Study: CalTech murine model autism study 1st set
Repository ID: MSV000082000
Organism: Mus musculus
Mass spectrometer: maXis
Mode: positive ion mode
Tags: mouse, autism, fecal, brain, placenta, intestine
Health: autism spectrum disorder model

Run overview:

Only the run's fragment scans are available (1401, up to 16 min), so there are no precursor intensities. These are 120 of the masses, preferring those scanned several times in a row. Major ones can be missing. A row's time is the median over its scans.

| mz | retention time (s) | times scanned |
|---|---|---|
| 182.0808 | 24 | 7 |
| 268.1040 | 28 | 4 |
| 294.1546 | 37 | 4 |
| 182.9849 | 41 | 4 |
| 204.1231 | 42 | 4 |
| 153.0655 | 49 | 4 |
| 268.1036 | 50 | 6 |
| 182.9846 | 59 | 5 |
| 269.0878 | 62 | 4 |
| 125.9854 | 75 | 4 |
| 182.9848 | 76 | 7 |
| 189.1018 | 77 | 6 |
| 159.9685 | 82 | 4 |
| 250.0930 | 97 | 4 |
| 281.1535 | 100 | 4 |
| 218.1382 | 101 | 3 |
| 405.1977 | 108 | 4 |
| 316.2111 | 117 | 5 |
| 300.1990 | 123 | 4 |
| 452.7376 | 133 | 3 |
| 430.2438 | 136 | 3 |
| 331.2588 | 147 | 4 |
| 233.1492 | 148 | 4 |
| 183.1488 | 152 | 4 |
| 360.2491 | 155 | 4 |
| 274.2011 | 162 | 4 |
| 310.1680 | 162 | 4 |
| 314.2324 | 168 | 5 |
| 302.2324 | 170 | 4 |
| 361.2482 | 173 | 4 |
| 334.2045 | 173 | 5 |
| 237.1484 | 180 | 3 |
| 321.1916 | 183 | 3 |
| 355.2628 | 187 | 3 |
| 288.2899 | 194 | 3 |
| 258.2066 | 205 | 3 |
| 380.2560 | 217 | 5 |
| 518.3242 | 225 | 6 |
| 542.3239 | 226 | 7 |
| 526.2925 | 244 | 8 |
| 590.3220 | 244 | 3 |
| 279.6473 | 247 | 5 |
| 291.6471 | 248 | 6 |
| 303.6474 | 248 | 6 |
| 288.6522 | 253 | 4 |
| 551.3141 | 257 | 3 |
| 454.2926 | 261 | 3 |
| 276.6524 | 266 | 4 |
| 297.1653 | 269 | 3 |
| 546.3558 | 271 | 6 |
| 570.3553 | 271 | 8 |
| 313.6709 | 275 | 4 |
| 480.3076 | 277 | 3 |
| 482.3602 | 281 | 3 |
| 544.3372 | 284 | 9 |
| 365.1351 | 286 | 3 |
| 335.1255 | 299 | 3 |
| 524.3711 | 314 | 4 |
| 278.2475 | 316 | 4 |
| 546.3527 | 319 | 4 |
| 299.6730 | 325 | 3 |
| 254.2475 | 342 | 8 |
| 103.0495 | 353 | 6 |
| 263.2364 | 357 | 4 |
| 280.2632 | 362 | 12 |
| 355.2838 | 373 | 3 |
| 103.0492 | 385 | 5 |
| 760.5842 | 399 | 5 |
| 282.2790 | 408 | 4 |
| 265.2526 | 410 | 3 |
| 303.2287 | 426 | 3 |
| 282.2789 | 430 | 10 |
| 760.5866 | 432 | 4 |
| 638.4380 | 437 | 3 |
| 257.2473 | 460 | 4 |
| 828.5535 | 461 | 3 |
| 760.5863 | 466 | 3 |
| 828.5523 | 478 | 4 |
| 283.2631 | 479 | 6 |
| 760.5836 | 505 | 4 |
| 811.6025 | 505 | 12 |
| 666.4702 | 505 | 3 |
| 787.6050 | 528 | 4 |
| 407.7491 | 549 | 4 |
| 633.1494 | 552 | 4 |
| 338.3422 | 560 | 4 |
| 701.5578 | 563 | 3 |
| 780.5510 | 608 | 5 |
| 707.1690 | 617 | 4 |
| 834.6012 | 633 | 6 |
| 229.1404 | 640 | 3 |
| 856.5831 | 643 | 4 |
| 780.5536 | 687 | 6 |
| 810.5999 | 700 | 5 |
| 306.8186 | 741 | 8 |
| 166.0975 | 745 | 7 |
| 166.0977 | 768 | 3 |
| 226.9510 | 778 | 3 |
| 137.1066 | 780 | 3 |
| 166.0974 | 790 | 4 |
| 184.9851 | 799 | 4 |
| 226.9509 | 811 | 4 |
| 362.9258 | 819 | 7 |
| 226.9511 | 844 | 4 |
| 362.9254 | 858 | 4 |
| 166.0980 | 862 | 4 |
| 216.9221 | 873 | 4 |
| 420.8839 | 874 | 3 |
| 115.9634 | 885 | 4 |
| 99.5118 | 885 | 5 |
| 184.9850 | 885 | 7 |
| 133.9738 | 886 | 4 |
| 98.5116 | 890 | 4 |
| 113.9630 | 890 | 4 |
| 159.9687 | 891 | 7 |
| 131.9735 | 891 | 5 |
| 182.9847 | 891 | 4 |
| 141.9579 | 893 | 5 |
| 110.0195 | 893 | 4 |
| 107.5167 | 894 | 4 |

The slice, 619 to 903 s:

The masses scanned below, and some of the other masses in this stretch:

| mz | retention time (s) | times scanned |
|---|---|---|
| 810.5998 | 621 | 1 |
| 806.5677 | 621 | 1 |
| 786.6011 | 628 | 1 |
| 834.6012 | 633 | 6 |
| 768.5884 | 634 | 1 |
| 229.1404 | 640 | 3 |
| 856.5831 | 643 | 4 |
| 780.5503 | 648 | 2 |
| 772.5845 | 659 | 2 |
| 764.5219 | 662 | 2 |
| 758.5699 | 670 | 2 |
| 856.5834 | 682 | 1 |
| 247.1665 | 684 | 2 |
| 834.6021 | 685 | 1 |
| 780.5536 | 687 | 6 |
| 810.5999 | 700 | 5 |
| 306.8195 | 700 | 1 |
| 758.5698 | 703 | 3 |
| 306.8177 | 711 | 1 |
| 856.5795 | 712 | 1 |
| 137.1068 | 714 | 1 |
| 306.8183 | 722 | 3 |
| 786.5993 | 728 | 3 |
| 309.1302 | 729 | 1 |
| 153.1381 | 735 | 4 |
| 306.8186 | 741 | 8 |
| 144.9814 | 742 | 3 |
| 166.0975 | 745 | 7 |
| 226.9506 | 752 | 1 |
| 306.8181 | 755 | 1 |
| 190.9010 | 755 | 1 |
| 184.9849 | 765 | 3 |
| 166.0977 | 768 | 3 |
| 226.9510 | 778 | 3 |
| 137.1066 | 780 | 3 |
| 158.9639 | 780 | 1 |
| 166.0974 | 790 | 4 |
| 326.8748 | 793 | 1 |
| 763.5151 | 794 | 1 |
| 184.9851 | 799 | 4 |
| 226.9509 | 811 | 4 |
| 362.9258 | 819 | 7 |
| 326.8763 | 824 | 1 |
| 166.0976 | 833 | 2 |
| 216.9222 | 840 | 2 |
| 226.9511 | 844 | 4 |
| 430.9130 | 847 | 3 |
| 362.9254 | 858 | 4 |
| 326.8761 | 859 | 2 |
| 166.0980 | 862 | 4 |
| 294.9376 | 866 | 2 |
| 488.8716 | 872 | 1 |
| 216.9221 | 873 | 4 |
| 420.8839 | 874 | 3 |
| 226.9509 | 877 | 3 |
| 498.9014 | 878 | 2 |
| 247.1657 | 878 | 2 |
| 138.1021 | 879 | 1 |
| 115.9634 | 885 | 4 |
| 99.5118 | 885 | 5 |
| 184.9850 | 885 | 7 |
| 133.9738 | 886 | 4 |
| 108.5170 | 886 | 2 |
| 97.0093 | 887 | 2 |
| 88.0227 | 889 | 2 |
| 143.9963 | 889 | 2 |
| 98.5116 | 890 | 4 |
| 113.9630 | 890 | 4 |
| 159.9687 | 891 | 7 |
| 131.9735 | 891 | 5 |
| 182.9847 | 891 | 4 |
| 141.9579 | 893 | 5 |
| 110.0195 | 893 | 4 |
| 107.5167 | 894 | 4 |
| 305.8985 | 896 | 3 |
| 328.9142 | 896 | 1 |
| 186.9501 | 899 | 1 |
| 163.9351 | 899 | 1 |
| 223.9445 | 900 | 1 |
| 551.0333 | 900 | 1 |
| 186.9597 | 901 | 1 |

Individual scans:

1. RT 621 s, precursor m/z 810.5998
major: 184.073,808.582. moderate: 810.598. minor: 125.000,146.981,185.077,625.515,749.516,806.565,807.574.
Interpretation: Likely formula C46H84NO8P ([M+H]+, ion C46H85NO8P+). Confidence 0.93.
Assigned peaks:
- 810.598 precursor
- 184.073 C5H15NO4P+

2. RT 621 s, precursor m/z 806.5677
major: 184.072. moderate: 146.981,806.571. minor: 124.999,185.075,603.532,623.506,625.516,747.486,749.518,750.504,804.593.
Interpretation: Likely formula C46H80NO8P ([M+H]+, ion C46H81NO8P+). Confidence 0.93. Likely class: Glycerophospholipids.
Assigned peaks:
- 806.571 precursor
- 184.072 C5H15NO4P+

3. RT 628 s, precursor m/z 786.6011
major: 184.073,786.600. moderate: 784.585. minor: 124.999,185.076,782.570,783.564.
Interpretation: phosphatidylcholine; PC 36:2; C44H84NO8P; [M+H]+.
Assigned peaks:
- 786.600 precursor
- 184.073 C5H15NO4P+

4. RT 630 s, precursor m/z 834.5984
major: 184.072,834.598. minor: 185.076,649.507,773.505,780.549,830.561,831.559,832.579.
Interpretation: Fragments are those of a phosphatidylcholine. Mass fits PC 40:6, C48H84NO8P, as [M+H]+.
Assigned peaks:
- 834.598 precursor
- 184.072 C5H15NO4P+

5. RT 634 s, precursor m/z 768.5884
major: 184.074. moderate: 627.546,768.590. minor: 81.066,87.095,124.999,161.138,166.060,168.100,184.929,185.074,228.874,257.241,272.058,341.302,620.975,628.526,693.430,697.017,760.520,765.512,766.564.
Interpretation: [M+H]+ of PC O-36:4, C44H82NO7P (rule-based lipid annotation).
Assigned peaks:
- 768.590 precursor
- 628.526 C40H70NO4+
- 627.546 C38H76O4P+
- 341.302 C21H41O3+

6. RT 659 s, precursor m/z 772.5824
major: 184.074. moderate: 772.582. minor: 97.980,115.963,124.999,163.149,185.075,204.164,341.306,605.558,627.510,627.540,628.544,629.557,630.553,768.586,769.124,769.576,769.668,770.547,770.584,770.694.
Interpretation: Composition C43H83NO8P+; not identified further. Confidence 0.92. Likely class: Glycerophospholipids.
Assigned peaks:
- 772.582 precursor
- 124.999 C2H6O4P+

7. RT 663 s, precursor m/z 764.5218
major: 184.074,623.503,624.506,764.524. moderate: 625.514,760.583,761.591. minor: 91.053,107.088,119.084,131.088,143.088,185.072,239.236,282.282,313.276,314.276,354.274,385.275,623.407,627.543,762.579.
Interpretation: Composition C43H75NO8P+; not identified further. Confidence 0.99. Likely class: Glycerophospholipids.
Assigned peaks:
- 764.524 precursor
- 625.514 C41H69O4+
- 623.503 C41H67O4+
- 354.274 C17H41NO4P+
- 239.236 C16H31O+
- 119.084 C9H11+

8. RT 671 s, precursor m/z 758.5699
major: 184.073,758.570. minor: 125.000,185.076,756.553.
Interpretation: phosphatidylcholine; PC 34:2; C42H80NO8P; [M+H]+.
Assigned peaks:
- 758.570 precursor
- 184.073 C5H15NO4P+

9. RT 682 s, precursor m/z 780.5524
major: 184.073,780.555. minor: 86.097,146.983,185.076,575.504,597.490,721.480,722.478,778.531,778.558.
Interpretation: Likely formula C44H78NO8P ([M+H]+, ion C44H79NO8P+). Confidence 0.97. Likely class: Glycerophospholipids.
Assigned peaks:
- 780.555 precursor
- 184.073 C5H15NO4P+

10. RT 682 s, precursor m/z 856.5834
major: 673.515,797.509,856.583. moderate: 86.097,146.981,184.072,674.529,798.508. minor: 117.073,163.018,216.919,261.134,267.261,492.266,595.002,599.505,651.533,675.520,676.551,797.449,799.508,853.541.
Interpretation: Tentative composition C48H84NNaO8P+. Confidence 0.58. Likely class: Glycerophospholipids.
Assigned peaks:
- 856.583 precursor
- 798.508 C45H76NaO8P+•
- 797.509 C45H75NaO8P+ (loss of C3H9N)
- 599.505 C39H67O4+
- 492.266 C21H44NNaO8P+
- 146.981 C2H5NaO4P+
- 86.097 C5H12N+

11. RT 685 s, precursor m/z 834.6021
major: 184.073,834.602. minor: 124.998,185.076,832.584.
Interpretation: Lipid PC 40:6 (C48H84NO8P, [M+H]+); chains and positions are not fixed. Confidence 0.98.
Assigned peaks:
- 834.602 precursor
- 184.073 C5H15NO4P+

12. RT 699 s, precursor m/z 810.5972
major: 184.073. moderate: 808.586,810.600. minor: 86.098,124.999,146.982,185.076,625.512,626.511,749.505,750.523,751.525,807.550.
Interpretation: Likely formula C46H84NO8P ([M+H]+, ion C46H85NO8P+). Confidence 0.93. Likely class: Glycerophospholipids.
Assigned peaks:
- 810.600 precursor
- 184.073 C5H15NO4P+

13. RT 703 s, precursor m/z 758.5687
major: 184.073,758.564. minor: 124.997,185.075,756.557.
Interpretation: PC 34:2, C42H80NO8P, [M+H]+; phosphatidylcholine by its class-specific fragments.
Assigned peaks:
- 758.564 precursor
- 184.073 C5H15NO4P+

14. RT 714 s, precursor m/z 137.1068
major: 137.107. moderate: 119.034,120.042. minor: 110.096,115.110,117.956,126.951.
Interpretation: Likely formula C8H12N2 ([M+H]+, ion C8H13N2+).

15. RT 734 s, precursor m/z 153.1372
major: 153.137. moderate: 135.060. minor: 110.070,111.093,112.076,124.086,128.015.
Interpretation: Tentative composition C9H17N2+. This scan alone may not settle the call.

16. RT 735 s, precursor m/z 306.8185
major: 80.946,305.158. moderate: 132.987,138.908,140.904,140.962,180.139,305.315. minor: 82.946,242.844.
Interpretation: Likely inorganic or metal-containing ion. This scan alone may not settle the call. Confidence 0.62.

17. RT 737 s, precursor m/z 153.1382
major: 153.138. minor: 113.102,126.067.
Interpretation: Tentative composition C9H17N2+. This scan alone may not settle the call.

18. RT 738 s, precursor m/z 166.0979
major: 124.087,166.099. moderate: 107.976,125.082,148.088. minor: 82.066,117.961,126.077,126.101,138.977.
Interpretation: Losses from the precursor: H2O to 148.088, C2H2O to 124.087.

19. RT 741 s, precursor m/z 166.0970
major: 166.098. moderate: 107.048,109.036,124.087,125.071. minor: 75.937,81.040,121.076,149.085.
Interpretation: Tentative composition C8H12N3O+. Confidence 0.72.
Assigned peaks:
- 166.098 precursor
- 125.071 C6H9N2O+ (loss of C2H3N)
- 124.087 C6H10N3+ (loss of C2H2O)
- 121.076 C7H9N2+ (loss of CH3NO)
- 107.048 C7H7O+ (loss of CH5N3)

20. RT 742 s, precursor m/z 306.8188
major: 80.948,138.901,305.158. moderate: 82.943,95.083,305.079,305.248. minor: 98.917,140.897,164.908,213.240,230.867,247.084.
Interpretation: Likely inorganic or metal-containing ion. This scan alone may not settle the call. Confidence 0.75.

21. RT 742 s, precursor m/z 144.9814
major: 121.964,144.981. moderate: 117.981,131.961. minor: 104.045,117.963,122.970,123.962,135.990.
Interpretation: Likely inorganic or metal-containing ion. Confidence 0.80.

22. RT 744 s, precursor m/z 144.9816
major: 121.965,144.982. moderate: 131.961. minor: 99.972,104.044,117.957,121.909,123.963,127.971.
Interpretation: Likely inorganic or metal-containing ion. Confidence 0.80.

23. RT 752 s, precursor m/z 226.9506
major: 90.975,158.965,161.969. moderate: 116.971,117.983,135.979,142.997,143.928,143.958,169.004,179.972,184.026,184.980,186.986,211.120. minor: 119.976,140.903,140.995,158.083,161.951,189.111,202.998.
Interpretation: Likely salt cluster ion. Confidence 0.80.

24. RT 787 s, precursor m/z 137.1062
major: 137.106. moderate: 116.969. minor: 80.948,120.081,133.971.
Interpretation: Tentative composition C8H13N2+.

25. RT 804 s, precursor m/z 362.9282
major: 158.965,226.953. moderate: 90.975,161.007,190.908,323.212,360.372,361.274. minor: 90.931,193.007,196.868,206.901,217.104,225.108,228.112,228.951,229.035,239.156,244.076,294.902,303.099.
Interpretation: Likely salt cluster ion. This scan alone may not settle the call. Confidence 0.57.

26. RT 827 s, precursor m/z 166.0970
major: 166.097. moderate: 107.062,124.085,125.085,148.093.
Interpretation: Tentative composition C8H12N3O+. This scan alone may not settle the call.

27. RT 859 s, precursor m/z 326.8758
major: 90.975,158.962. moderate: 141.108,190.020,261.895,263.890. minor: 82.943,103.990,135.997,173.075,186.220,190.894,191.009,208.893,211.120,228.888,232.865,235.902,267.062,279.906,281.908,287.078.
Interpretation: Likely inorganic or metal-containing ion. This scan alone may not settle the call. Confidence 0.74.

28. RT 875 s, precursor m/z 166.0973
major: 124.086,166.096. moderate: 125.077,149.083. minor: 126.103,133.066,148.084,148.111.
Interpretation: Likely formula C8H11N3O ([M+H]+, ion C8H12N3O+). This scan alone may not settle the call. Confidence 0.84.
Structure candidates for C8H11N3O [M+H]+, most likely first:
- 0.08 N-(2,5-dimethylpyrimidin-4-yl)acetamide, CC(=O)Nc1nc(C)ncc1C (in silico)
- 0.04 CC(=O)Nc1cnc(C)nc1C (in silico)
- 0.03 CC(=O)Nc1nc(C)cnc1C (in silico)
- 0.85 other
Assigned peaks:
- 166.096 precursor
- 124.086 C6H10N3+ (loss of C2H2O)

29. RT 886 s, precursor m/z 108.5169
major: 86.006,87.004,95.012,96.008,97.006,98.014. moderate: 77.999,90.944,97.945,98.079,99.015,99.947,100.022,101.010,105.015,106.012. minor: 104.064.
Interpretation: Unknown.

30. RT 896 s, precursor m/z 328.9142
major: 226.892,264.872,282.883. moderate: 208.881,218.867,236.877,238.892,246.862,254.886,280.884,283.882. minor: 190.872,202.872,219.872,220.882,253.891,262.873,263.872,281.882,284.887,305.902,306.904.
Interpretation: Likely inorganic or metal-containing ion. Confidence 0.80.

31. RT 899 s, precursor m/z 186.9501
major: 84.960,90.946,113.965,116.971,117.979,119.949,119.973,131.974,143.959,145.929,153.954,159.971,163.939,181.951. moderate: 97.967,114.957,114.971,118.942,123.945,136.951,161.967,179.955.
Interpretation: Likely inorganic or metal-containing ion. Confidence 0.80.

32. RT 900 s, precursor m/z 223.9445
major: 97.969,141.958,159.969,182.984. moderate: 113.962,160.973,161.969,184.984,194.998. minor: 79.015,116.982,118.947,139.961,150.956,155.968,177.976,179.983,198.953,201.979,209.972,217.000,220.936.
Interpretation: Likely inorganic or metal-containing ion. Confidence 0.80.

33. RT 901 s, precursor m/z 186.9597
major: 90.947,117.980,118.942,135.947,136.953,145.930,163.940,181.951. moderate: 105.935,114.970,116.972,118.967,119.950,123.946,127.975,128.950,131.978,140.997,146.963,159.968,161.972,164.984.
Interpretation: Likely inorganic or metal-containing ion. Confidence 0.80.

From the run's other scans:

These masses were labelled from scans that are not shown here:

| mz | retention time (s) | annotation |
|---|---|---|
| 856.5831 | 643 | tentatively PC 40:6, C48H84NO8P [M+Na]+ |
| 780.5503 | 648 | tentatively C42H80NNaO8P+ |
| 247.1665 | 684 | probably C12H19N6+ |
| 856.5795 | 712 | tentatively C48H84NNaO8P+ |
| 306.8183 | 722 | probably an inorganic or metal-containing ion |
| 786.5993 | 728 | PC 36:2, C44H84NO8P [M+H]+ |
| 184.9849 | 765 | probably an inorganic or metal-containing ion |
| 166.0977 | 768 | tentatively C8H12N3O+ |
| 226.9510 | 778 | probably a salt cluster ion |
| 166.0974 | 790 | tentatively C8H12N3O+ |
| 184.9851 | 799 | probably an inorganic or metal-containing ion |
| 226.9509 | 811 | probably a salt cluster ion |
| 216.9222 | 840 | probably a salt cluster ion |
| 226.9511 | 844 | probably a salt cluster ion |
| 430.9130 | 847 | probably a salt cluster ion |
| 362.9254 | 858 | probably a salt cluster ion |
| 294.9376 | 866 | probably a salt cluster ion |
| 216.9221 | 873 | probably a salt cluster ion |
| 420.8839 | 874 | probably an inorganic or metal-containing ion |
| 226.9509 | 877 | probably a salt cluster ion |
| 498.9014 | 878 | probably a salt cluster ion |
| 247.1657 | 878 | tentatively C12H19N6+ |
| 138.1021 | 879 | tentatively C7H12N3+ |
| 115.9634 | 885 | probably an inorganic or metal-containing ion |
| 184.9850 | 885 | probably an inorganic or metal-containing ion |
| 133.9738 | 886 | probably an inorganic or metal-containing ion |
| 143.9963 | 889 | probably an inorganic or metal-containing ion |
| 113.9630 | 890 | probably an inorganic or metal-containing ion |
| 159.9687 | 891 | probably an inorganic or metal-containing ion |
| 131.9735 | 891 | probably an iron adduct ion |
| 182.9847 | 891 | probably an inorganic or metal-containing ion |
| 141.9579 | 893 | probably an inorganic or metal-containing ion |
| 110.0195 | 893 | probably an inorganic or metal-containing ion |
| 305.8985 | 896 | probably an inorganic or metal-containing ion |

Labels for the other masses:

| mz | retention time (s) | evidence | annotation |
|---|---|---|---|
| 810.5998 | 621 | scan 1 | probably C46H84NO8P [M+H]+ |
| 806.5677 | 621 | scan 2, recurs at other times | probably C46H80NO8P [M+H]+ (perhaps background, or a peak's tail) |
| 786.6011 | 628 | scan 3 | PC 36:2, C44H84NO8P [M+H]+ |
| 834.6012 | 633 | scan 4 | PC 40:6, C48H84NO8P [M+H]+ |
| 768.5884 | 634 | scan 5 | PC O-36:4, C44H82NO7P [M+H]+ |
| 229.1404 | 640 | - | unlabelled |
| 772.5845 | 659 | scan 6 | C43H83NO8P+ |
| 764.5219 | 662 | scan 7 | C43H75NO8P+ |
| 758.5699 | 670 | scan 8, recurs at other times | PC 34:2, C42H80NO8P [M+H]+ (perhaps background, or a peak's tail) |
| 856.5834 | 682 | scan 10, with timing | probably [M+Na]+ of the molecule that gives 834.6021 (PC 40:6) |
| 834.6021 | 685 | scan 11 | PC 40:6, C48H84NO8P [M+H]+ |
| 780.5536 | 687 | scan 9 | probably C44H78NO8P [M+H]+ |
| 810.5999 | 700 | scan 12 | probably C46H84NO8P [M+H]+ |
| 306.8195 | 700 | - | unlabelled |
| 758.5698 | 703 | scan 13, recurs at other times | PC 34:2, C42H80NO8P [M+H]+ (perhaps background, or a peak's tail) |
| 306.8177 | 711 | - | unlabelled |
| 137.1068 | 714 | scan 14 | probably C8H12N2 [M+H]+ |
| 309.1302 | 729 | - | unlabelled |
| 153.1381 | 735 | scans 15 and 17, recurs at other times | tentatively C9H17N2+ (perhaps background, or a peak's tail) |
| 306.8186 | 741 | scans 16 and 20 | probably an inorganic or metal-containing ion |
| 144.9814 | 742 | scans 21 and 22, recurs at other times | probably an inorganic or metal-containing ion (perhaps background, or a peak's tail) |
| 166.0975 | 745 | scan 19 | tentatively C8H12N3O+ |
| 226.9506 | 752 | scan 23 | probably a salt cluster ion |
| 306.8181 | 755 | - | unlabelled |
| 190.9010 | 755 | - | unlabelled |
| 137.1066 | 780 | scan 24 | tentatively C8H13N2+ |
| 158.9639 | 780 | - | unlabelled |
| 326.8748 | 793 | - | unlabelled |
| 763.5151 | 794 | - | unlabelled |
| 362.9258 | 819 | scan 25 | probably a salt cluster ion |
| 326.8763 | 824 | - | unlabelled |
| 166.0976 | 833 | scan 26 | tentatively C8H12N3O+ |
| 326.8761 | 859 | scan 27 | probably an inorganic or metal-containing ion |
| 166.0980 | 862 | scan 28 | probably C8H11N3O [M+H]+ |
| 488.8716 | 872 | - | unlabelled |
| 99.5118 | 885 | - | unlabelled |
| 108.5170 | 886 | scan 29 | unlabelled |
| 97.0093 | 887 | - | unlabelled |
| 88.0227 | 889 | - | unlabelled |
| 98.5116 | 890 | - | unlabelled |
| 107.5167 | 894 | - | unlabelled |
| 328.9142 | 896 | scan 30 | probably an inorganic or metal-containing ion |
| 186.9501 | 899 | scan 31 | probably an inorganic or metal-containing ion |
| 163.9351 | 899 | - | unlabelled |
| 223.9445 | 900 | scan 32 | probably an inorganic or metal-containing ion |
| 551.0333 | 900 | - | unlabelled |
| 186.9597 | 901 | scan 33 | probably an inorganic or metal-containing ion |

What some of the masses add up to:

- At 685 s, 2 masses probably come from one molecule, PC 40:6 (C48H84NO8P): 834.6021 [M+H]+ and 856.5834 [M+Na]+.